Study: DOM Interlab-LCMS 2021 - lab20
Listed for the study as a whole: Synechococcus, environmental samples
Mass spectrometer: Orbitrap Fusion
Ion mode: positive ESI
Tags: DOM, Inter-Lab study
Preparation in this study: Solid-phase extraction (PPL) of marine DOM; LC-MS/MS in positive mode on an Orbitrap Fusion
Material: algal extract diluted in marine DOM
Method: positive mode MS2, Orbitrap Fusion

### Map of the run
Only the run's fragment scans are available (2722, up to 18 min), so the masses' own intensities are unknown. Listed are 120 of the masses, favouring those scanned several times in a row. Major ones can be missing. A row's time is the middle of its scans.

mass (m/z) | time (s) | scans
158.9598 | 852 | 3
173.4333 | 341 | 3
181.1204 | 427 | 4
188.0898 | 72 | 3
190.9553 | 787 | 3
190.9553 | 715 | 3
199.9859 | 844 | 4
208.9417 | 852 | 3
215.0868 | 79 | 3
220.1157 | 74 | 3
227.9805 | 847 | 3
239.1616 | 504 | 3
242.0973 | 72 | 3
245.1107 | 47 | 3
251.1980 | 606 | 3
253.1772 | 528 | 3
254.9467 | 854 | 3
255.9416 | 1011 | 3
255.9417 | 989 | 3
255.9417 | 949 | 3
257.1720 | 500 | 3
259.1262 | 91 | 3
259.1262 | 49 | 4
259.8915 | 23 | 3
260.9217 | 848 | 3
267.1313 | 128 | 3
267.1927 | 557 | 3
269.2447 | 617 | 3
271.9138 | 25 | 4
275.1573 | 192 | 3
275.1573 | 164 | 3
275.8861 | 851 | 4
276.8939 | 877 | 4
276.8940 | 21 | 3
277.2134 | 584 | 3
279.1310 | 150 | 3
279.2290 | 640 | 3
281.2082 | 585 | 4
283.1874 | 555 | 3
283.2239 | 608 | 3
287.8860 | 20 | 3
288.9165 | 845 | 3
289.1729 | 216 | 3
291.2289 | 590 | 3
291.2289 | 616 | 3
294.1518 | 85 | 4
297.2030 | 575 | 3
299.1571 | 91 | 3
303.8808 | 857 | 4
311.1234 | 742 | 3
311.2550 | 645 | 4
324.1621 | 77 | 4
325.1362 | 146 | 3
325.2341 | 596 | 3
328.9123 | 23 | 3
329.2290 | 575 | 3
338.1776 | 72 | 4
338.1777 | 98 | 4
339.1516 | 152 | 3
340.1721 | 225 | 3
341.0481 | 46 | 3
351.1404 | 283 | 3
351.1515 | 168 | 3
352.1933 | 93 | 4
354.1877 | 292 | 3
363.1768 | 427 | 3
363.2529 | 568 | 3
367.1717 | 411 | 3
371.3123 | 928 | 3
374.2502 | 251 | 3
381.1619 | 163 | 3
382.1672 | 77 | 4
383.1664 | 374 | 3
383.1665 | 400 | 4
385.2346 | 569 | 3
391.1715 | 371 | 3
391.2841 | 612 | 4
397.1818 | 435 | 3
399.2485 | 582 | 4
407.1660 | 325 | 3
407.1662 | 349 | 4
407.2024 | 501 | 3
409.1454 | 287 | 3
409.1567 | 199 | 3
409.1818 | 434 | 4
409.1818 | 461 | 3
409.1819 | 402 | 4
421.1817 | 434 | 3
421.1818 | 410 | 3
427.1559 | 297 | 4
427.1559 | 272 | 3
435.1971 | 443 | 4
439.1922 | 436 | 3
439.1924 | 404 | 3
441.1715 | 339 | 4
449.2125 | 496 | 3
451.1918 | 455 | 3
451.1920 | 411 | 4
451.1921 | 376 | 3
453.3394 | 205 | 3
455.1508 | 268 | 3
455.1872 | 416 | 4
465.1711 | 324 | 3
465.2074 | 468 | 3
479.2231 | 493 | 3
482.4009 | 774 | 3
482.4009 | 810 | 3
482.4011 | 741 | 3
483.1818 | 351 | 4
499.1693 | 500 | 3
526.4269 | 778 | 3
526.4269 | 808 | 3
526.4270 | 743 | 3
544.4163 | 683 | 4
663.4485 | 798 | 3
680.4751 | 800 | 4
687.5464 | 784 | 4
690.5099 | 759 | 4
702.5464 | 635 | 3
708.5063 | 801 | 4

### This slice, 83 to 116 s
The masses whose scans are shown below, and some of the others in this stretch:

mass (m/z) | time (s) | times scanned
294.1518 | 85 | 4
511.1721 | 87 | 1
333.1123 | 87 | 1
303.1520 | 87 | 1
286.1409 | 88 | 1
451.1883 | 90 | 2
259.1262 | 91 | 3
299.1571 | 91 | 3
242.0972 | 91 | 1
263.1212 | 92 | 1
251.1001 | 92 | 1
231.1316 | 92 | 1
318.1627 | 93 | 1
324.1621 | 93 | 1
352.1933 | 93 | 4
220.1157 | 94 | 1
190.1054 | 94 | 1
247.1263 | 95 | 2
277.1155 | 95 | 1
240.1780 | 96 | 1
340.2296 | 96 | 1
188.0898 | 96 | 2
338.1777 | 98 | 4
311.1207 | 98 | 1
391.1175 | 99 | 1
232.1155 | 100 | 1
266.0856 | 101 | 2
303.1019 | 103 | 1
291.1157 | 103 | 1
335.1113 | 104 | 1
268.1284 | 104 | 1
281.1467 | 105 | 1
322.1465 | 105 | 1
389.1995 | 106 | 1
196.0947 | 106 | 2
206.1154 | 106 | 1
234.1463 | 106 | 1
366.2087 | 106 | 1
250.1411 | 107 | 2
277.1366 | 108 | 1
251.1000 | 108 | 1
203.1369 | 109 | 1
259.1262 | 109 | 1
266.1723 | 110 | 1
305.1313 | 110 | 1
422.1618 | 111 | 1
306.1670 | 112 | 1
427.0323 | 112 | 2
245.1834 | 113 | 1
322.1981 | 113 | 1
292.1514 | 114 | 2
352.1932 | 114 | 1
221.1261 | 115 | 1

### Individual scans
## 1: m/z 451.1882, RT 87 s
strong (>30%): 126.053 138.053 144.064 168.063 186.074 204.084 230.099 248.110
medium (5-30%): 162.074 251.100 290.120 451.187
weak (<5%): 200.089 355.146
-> Tentative composition C18H31N2O11+.
Assigned peaks: 451.187 = C18H31N2O11+ (precursor) | 355.146 = C16H23N2O7+ | 290.120 = C12H20NO7+ | 248.110 = C10H18NO6+ | 230.099 = C10H16NO5+ | 204.084 = C8H14NO5+ | 186.074 = C8H12NO4+ | 168.063 = C8H10NO3+ | 162.074 = C6H12NO4+ | 144.064 = C6H10NO3+ | 138.053 = C7H8NO2+ | 126.053 = C6H8NO2+

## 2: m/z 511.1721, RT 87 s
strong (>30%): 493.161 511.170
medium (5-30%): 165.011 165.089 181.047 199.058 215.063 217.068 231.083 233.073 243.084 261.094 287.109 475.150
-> C19H22F3N10O4+ fits the precursor's mass; [M+H]+ of C19H21F3N10O4. Structure not assigned.
Assigned peaks: 511.170 = C19H22F3N10O4+ (precursor) | 493.161 = C19H20F3N10O3+ | 475.150 = C19H18F3N10O2+ | 181.047 = C9H9O4+ | 165.089 = C10H13O2+

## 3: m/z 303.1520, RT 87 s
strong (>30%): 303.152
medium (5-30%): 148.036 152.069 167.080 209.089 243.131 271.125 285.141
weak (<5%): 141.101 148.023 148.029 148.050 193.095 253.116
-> Ion formula C13H23N2O6+; adduct and structure open.
Assigned peaks: 303.152 = C13H23N2O6+ (precursor) | 285.141 = C13H21N2O5+ | 271.125 = C12H19N2O5+ | 253.116 = C12H17N2O4+ | 243.131 = C11H19N2O4+ | 209.089 = C10H13N2O3+ | 193.095 = C10H13N2O2+ | 167.080 = C8H11N2O2+ | 152.069 = C8H10NO2+ | 148.050 = C9H8O2+• | 148.023 = C4H6NO5+ | 141.101 = C7H13N2O+

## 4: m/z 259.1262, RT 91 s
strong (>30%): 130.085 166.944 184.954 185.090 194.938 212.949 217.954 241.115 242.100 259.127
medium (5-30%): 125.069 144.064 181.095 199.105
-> C11H19N2O5+; most likely C11H18N2O5 as [M+H]+. No structure assigned.
Assigned peaks: 259.127 = C11H19N2O5+ (precursor) | 242.100 = C11H16NO5+ | 241.115 = C11H17N2O4+ | 199.105 = C9H15N2O3+ | 185.090 = C8H13N2O3+ | 181.095 = C9H13N2O2+ | 144.064 = C6H10NO3+ | 130.085 = C6H12NO2+ | 125.069 = C6H9N2O+

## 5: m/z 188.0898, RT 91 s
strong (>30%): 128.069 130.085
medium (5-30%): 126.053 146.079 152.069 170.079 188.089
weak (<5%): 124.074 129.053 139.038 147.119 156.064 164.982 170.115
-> Ion formula C8H14NO4+; adduct and structure open.
Assigned peaks: 188.089 = C8H14NO4+ (precursor) | 170.079 = C8H12NO3+ | 156.064 = C7H10NO3+ | 152.069 = C8H10NO2+ | 146.079 = C6H12NO3+ | 130.085 = C6H12NO2+ | 128.069 = C6H10NO2+ | 126.053 = C6H8NO2+

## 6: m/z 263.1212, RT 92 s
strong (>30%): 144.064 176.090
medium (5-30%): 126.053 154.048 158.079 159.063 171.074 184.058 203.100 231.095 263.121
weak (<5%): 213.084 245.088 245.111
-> C10H19N2O6+; most likely C10H18N2O6 as [M+H]+. No structure assigned. Likely class: Carboxylic acids and derivatives.
Structure candidates for C10H18N2O6 [M+H]+, most likely first: COC(=O)CCC(NC(=O)C(N)CO)C(=O)OC (in silico) 16% | none of these 84%
Assigned peaks: 263.121 = C10H19N2O6+ (precursor) | 245.111 = C10H17N2O5+ | 231.095 = C9H15N2O5+ | 213.084 = C9H13N2O4+ | 203.100 = C8H15N2O4+ | 184.058 = C8H10NO4+ | 176.090 = C7H14NO4+ | 171.074 = C7H11N2O3+ | 159.063 = C7H11O4+ | 158.079 = C7H12NO3+ | 154.048 = C7H8NO3+ | 144.064 = C6H10NO3+ | 126.053 = C6H8NO2+

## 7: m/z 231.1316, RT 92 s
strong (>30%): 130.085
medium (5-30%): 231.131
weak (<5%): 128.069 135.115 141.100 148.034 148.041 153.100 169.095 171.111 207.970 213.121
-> Ion formula C10H19N2O4+; adduct and structure open.
Assigned peaks: 231.131 = C10H19N2O4+ (precursor) | 130.085 = C6H12NO2+

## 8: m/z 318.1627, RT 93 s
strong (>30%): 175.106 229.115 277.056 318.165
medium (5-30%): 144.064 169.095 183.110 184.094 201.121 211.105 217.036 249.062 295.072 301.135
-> Fragments with one fitting formula: 169.095 C8H13N2O2+, 144.064 C6H10NO3+.

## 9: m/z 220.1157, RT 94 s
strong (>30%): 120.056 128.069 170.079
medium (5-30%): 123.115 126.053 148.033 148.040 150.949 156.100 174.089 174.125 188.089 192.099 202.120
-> C9H18NO5+; most likely C9H17NO5 as [M+H]+. No structure assigned.
Assigned peaks: 188.089 = C8H14NO4+ | 170.079 = C8H12NO3+ | 156.100 = C8H14NO2+ | 128.069 = C6H10NO2+ | 126.053 = C6H8NO2+ | 120.056 = C8H8O+•

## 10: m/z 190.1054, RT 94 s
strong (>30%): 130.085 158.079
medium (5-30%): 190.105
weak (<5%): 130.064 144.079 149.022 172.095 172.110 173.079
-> Ion formula C8H16NO4+; adduct and structure open.
Assigned peaks: 190.105 = C8H16NO4+ (precursor) | 173.079 = C8H13O4+ | 158.079 = C7H12NO3+ | 130.085 = C6H12NO2+

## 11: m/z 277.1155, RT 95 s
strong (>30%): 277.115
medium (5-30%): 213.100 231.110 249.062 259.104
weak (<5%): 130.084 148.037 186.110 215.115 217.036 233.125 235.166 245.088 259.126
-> C14H17N2O4+; most likely C14H16N2O4 as [M+H]+. No structure assigned.
Assigned peaks: 277.115 = C14H17N2O4+ (precursor) | 259.104 = C14H15N2O3+ | 245.088 = C13H13N2O3+ | 233.125 = C13H17N2O2+ | 231.110 = C13H15N2O2+ | 215.115 = C13H15N2O+ | 213.100 = C13H13N2O+ | 148.037 = C8H6NO2+ | 130.084 = C6H12NO2+

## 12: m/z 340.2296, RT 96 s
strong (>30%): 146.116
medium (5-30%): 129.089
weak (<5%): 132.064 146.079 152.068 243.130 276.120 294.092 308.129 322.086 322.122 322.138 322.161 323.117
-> Ranked ion formulas (unconfirmed): C15H34NO7+ 0.73. Fragments with one fitting formula: 146.116 C7H16NO2+, 129.089 C7H13O2+.

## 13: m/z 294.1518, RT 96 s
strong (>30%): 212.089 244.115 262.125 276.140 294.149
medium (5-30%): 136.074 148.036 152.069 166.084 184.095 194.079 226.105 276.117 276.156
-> C12H24NO7+; most likely C12H23NO7 as [M+H]+. No structure assigned. Likely class: Organooxygen compounds.
Assigned peaks: 294.149 = C12H24NO7+ (precursor) | 276.140 = C12H22NO6+ | 262.125 = C11H20NO6+ | 244.115 = C11H18NO5+ | 226.105 = C11H16NO4+ | 212.089 = C10H14NO4+ | 194.079 = C10H12NO3+ | 184.095 = C9H14NO3+ | 166.084 = C9H12NO2+ | 152.069 = C8H10NO2+ | 136.074 = C8H10NO+

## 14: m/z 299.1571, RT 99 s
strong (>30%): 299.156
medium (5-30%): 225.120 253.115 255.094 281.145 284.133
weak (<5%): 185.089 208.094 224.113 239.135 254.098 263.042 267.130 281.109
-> C14H23N2O5+; most likely C14H22N2O5 as [M+H]+. No structure assigned.
Assigned peaks: 299.156 = C14H23N2O5+ (precursor) | 284.133 = C13H20N2O5+• | 281.145 = C14H21N2O4+ | 267.130 = C13H19N2O4+ | 255.094 = C11H15N2O5+ | 253.115 = C12H17N2O4+ | 225.120 = C11H17N2O3+ | 224.113 = C11H16N2O3+• | 208.094 = C11H14NO3+ | 185.089 = C8H13N2O3+

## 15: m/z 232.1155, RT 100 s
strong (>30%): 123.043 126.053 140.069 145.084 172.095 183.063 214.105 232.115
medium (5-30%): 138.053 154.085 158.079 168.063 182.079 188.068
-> Ion formula C10H18NO5+; adduct and structure open.
Assigned peaks: 232.115 = C10H18NO5+ (precursor) | 214.105 = C10H16NO4+ | 183.063 = C9H11O4+ | 182.079 = C9H12NO3+ | 172.095 = C8H14NO3+ | 168.063 = C8H10NO3+ | 158.079 = C7H12NO3+ | 154.085 = C8H12NO2+ | 145.084 = C7H13O3+ | 140.069 = C7H10NO2+ | 138.053 = C7H8NO2+ | 126.053 = C6H8NO2+ | 123.043 = C7H7O2+

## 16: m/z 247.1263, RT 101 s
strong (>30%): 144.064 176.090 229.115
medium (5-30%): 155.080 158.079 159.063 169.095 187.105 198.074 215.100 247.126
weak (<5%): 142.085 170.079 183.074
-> [M+H]+ of C10H18N2O5; a weak lead is dimethyl (2R)-2-[[(2S)-2-aminopropanoyl]amino]pentanedioate, COC(=O)CCC(NC(=O)C(C)N)C(=O)OC or something close to it. Likely class: Carboxylic acids and derivatives.
Assigned peaks: 247.126 = C10H19N2O5+ (precursor) | 229.115 = C10H17N2O4+ | 215.100 = C9H15N2O4+ | 198.074 = C9H12NO4+ | 187.105 = C8H15N2O3+ | 176.090 = C7H14NO4+ | 169.095 = C8H13N2O2+ | 159.063 = C7H11O4+ | 158.079 = C7H12NO3+ | 155.080 = C7H11N2O2+ | 144.064 = C6H10NO3+

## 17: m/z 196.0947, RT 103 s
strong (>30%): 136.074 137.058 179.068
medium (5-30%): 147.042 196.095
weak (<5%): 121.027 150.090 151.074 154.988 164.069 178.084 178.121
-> Ion formula C10H14NO3+; adduct and structure open.
Assigned peaks: 196.095 = C10H14NO3+ (precursor) | 179.068 = C10H11O3+ | 164.069 = C9H10NO2+ | 147.042 = C9H7O2+ | 137.058 = C8H9O2+ | 136.074 = C8H10NO+

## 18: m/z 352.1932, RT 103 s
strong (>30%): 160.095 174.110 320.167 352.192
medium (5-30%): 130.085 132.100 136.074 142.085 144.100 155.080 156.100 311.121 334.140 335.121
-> Tentative composition C15H30NO8+.
Assigned peaks: 352.192 = C15H30NO8+ (precursor) | 320.167 = C14H26NO7+ | 174.110 = C8H16NO3+ | 160.095 = C7H14NO3+ | 156.100 = C8H14NO2+ | 144.100 = C7H14NO2+ | 142.085 = C7H12NO2+ | 136.074 = C8H10NO+ | 132.100 = C6H14NO2+ | 130.085 = C6H12NO2+

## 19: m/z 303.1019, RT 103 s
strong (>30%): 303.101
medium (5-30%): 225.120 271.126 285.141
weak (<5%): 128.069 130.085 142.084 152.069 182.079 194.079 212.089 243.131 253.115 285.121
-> Unassigned.

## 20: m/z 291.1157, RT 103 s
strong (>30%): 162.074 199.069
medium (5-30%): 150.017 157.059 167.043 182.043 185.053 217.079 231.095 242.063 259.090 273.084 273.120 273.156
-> C11H19N2O7+; most likely C11H18N2O7 as [M+H]+. No structure assigned.
Assigned peaks: 259.090 = C10H15N2O6+ | 242.063 = C10H12NO6+ | 231.095 = C9H15N2O5+ | 217.079 = C8H13N2O5+ | 199.069 = C8H11N2O4+ | 185.053 = C7H9N2O4+ | 182.043 = C8H8NO4+ | 162.074 = C6H12NO4+ | 157.059 = C6H9N2O3+ | 150.017 = C7H4NO3+

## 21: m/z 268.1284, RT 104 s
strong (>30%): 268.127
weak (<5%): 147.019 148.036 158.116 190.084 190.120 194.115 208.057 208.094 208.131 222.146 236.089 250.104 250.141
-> Likely calcium adduct ion: CaC8H24N2O5+.

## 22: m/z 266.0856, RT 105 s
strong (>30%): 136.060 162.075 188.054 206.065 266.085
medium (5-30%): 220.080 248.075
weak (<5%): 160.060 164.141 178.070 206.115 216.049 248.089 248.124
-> C10H12N5O4+; most likely C10H11N5O4 as [M+H]+. No structure assigned.
Assigned peaks: 266.085 = C10H12N5O4+ (precursor) | 248.075 = C10H10N5O3+ | 220.080 = C9H10N5O2+ | 216.049 = C9H6N5O2+ | 206.065 = C8H8N5O2+ | 188.054 = C8H6N5O+ | 178.070 = C7H8N5O+ | 162.075 = C7H8N5+ | 160.060 = C7H6N5+ | 136.060 = C5H6N5+

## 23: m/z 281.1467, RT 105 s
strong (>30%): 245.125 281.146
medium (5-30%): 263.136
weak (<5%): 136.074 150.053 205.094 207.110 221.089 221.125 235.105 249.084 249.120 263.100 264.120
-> Ion formula C14H21N2O4+; adduct and structure open.
Structure candidates for C14H20N2O4 [M+H]+, most likely first: NCCCC(NC(Cc1ccccc1)C(=O)O)C(=O)O 16% | 2,5-bis(propylamino)terephthalic acid, CCCNc1cc(C(=O)O)c(NCCC)cc1C(=O)O 9% | none of these 75%
Assigned peaks: 281.146 = C14H21N2O4+ (precursor) | 264.120 = C14H18NO4+ | 263.136 = C14H19N2O3+ | 245.125 = C14H17N2O2+ | 235.105 = C12H15N2O3+ | 221.125 = C12H17N2O2+ | 221.089 = C11H13N2O3+ | 205.094 = C11H13N2O2+ | 136.074 = C8H10NO+

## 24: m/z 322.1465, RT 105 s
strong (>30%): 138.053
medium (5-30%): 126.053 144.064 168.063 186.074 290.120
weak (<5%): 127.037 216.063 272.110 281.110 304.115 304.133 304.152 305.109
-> C13H24NO8+; most likely C13H23NO8 as [M+H]+. No structure assigned. Likely class: Organooxygen compounds.
Assigned peaks: 290.120 = C12H20NO7+ | 186.074 = C8H12NO4+ | 168.063 = C8H10NO3+ | 144.064 = C6H10NO3+ | 138.053 = C7H8NO2+ | 126.053 = C6H8NO2+

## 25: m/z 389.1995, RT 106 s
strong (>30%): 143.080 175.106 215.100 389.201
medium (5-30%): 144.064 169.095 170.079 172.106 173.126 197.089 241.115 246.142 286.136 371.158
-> C16H29N4O7+; most likely C16H28N4O7 as [M+H]+. No structure assigned.
Assigned peaks: 389.201 = C16H29N4O7+ (precursor) | 286.136 = C12H20N3O5+ | 246.142 = C10H20N3O4+ | 241.115 = C11H17N2O4+ | 215.100 = C9H15N2O4+ | 197.089 = C9H13N2O3+ | 175.106 = C7H15N2O3+ | 173.126 = C8H17N2O2+ | 172.106 = C7H14N3O2+ | 170.079 = C8H12NO3+ | 169.095 = C8H13N2O2+ | 144.064 = C6H10NO3+ | 143.080 = C6H11N2O2+

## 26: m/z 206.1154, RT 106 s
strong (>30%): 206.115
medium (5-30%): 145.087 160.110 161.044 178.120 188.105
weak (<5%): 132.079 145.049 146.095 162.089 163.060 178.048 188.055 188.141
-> Ion formula C12H16NO2+; adduct and structure open.
Assigned peaks: 206.115 = C12H16NO2+ (precursor) | 188.105 = C12H14NO+ | 178.120 = C11H16NO+ | 162.089 = C10H12NO+ | 160.110 = C11H14N+ | 146.095 = C10H12N+ | 145.087 = C10H11N+• | 132.079 = C9H10N+

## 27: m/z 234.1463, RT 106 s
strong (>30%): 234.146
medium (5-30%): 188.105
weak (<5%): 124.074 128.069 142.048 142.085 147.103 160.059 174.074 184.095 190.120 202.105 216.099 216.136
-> Ion formula C14H20NO2+; adduct and structure open.
Assigned peaks: 234.146 = C14H20NO2+ (precursor) | 216.136 = C14H18NO+ | 190.120 = C12H16NO+ | 188.105 = C12H14NO+ | 147.103 = C10H13N+• | 142.085 = C7H12NO2+ | 128.069 = C6H10NO2+ | 124.074 = C7H10NO+

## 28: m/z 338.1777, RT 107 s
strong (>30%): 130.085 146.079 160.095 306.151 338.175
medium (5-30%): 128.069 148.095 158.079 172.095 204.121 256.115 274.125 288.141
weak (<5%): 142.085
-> C14H28NO8+; most likely C14H27NO8 as [M+H]+. No structure assigned.
Assigned peaks: 338.175 = C14H28NO8+ (precursor) | 306.151 = C13H24NO7+ | 288.141 = C13H22NO6+ | 274.125 = C12H20NO6+ | 256.115 = C12H18NO5+ | 204.121 = C9H18NO4+ | 172.095 = C8H14NO3+ | 160.095 = C7H14NO3+ | 158.079 = C7H12NO3+ | 148.095 = C6H14NO3+ | 146.079 = C6H12NO3+ | 142.085 = C7H12NO2+ | 130.085 = C6H12NO2+ | 128.069 = C6H10NO2+

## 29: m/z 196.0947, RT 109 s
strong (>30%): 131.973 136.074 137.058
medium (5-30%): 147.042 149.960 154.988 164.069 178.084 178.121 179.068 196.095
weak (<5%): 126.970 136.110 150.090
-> Tentative composition C10H14NO3+. This ion alone may not settle the call.
Assigned peaks: 196.095 = C10H14NO3+ (precursor) | 179.068 = C10H11O3+ | 178.084 = C10H12NO2+ | 164.069 = C9H10NO2+ | 150.090 = C9H12NO+ | 147.042 = C9H7O2+ | 137.058 = C8H9O2+ | 136.074 = C8H10NO+

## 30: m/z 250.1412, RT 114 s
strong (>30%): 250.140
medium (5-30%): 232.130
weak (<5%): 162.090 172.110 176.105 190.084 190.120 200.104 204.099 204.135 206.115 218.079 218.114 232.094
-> Ion formula C14H20NO3+; adduct and structure open.
Assigned peaks: 250.140 = C14H20NO3+ (precursor) | 232.130 = C14H18NO2+ | 218.114 = C13H16NO2+ | 206.115 = C12H16NO2+ | 204.135 = C13H18NO+ | 204.099 = C12H14NO2+ | 200.104 = C13H14NO+ | 190.120 = C12H16NO+ | 190.084 = C11H12NO2+ | 176.105 = C11H14NO+ | 172.110 = C12H14N+ | 162.090 = C10H12NO+

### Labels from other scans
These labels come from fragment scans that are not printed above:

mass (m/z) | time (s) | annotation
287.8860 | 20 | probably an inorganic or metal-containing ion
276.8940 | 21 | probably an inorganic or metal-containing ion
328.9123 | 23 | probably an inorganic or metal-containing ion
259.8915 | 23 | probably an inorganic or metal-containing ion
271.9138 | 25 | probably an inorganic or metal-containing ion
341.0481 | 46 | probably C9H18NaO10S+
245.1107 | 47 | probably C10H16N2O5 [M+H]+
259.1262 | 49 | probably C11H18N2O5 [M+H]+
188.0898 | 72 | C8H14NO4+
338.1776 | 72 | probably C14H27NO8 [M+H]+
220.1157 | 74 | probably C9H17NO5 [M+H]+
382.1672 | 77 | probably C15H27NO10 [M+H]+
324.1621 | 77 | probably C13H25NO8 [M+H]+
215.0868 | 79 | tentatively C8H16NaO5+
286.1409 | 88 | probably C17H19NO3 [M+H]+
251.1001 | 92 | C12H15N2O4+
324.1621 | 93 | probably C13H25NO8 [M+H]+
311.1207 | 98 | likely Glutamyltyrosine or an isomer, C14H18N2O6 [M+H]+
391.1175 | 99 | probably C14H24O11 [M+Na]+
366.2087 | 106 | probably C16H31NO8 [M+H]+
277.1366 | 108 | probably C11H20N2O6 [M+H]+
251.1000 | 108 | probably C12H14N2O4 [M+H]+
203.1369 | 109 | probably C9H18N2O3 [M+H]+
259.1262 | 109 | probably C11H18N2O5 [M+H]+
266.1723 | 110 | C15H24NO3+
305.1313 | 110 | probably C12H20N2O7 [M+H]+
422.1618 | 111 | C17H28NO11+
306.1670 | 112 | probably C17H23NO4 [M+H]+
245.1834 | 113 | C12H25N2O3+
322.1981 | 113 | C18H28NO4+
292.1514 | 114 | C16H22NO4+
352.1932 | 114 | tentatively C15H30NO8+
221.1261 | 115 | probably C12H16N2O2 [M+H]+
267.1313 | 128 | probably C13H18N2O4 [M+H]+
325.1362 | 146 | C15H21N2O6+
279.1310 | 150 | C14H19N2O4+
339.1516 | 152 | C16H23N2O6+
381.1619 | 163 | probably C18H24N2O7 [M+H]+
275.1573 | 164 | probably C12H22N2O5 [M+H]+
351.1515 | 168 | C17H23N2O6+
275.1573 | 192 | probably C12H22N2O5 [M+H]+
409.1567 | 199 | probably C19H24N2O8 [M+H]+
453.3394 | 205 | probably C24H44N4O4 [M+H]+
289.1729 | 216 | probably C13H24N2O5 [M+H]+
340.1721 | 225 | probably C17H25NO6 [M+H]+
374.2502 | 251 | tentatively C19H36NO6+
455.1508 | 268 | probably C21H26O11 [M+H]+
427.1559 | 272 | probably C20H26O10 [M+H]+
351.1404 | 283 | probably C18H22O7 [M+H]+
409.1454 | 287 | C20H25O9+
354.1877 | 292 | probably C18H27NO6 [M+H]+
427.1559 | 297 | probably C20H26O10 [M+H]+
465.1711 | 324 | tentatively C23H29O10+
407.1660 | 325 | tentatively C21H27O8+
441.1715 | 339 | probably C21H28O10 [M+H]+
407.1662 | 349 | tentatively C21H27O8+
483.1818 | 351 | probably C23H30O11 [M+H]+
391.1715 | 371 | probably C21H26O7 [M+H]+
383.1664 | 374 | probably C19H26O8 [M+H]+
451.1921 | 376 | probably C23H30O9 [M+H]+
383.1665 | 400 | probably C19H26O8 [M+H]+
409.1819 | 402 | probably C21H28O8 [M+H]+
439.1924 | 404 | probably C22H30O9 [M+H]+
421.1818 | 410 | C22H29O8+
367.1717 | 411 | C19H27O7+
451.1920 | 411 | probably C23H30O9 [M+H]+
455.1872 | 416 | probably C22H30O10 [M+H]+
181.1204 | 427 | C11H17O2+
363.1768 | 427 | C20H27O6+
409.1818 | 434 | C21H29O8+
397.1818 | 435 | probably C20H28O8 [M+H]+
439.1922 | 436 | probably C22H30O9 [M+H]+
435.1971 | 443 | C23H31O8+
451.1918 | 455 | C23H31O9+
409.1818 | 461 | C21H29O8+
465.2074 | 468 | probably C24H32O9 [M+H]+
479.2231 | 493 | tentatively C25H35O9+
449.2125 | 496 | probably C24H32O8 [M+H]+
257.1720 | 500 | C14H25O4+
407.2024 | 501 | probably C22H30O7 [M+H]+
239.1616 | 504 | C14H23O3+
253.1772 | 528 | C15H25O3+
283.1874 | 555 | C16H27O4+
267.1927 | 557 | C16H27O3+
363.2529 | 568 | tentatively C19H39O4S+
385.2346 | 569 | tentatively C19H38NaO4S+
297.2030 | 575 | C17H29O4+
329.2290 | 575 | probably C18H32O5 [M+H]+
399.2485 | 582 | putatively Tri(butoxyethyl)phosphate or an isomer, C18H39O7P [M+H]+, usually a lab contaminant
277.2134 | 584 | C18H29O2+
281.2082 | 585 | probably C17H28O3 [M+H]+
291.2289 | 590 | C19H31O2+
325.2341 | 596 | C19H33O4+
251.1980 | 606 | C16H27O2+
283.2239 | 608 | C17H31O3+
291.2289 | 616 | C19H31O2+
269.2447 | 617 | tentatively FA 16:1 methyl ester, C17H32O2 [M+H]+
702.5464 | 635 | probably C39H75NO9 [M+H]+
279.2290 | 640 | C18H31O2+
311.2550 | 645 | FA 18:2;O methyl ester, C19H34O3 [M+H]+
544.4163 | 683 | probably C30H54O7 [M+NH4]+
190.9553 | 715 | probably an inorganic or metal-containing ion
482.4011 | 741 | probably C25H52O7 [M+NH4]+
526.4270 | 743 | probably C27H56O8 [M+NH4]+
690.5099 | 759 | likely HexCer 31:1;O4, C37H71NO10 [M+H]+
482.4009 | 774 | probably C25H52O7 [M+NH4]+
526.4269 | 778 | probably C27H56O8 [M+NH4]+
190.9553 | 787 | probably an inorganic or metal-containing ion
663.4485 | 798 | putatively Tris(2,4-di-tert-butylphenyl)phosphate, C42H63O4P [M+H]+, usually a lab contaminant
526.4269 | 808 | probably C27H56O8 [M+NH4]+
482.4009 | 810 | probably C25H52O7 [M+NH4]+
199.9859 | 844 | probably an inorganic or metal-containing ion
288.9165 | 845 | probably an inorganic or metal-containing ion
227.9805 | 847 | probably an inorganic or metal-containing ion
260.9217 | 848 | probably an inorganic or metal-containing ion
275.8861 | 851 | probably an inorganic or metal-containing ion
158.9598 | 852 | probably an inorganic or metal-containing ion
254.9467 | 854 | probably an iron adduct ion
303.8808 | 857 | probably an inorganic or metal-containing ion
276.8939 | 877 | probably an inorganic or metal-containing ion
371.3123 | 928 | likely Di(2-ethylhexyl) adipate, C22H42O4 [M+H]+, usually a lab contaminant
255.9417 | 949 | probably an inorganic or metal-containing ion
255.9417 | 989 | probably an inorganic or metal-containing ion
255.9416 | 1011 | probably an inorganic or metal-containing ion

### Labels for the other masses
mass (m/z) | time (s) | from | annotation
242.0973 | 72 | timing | probably [M+Na]+ of the molecule that gives 220.1157 (C9H17NO5)
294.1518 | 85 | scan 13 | probably C12H23NO7 [M+H]+
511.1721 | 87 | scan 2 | probably C19H21F3N10O4 [M+H]+
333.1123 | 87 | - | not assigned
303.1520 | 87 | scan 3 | C13H23N2O6+
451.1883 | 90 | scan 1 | tentatively C18H31N2O11+
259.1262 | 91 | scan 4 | probably C11H18N2O5 [M+H]+
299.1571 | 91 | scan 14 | probably C14H22N2O5 [M+H]+
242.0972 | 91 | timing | probably [M+Na]+ of the molecule that gives 220.1157 (C9H17NO5)
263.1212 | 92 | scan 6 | probably C10H18N2O6 [M+H]+
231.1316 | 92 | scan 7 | C10H19N2O4+
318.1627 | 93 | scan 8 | not assigned
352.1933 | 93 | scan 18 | tentatively C15H30NO8+
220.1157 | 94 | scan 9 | probably C9H17NO5 [M+H]+
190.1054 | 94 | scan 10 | C8H16NO4+
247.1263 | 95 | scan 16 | tentatively dimethyl (2R)-2-[[(2S)-2-aminopropanoyl]amino]pentanedioate or an isomer, C10H18N2O5 [M+H]+
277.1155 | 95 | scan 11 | probably C14H16N2O4 [M+H]+
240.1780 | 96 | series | probably a PEG-type polymer or detergent, one of a series 44.026 Da apart in neutral mass
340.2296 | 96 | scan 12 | not assigned
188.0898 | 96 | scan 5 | C8H14NO4+
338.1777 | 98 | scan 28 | probably C14H27NO8 [M+H]+
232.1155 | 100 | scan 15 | C10H18NO5+
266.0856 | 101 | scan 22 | probably C10H11N5O4 [M+H]+
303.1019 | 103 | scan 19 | not assigned
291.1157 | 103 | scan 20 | probably C11H18N2O7 [M+H]+
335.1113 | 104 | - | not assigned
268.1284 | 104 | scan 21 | probably a calcium adduct ion
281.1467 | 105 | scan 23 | C14H21N2O4+
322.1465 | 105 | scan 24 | probably C13H23NO8 [M+H]+
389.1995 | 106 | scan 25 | probably C16H28N4O7 [M+H]+
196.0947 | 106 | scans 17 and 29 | C10H14NO3+
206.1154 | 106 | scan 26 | C12H16NO2+
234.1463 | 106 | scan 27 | C14H20NO2+
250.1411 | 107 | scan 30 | C14H20NO3+
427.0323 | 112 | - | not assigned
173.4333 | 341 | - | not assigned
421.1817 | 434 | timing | probably [M+H-H2O]+ of the molecule that gives 439.1922 (C22H30O9)
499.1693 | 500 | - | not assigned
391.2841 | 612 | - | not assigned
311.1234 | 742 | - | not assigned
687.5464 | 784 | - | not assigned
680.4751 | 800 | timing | probably [M+NH4]+ of the molecule that gives 663.4485 (putatively Tris(2,4-di-tert-butylphenyl)phosphate), usually a lab contaminant
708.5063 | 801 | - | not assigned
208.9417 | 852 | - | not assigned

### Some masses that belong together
- At 74 s, 2 masses probably come from one molecule, C9H17NO5: 220.1157 [M+H]+ and 242.0973 [M+Na]+.
- At 94 s, 2 masses probably come from one molecule, C9H17NO5: 220.1157 [M+H]+ and 242.0972 [M+Na]+.
- At 436 s, 2 masses probably come from one molecule, C22H30O9: 439.1922 [M+H]+ and 421.1817 [M+H-H2O]+.
- At 798 s, 2 masses probably come from one molecule, putatively Tris(2,4-di-tert-butylphenyl)phosphate (C42H63O4P), usually a lab contaminant: 663.4485 [M+H]+ and 680.4751 [M+NH4]+.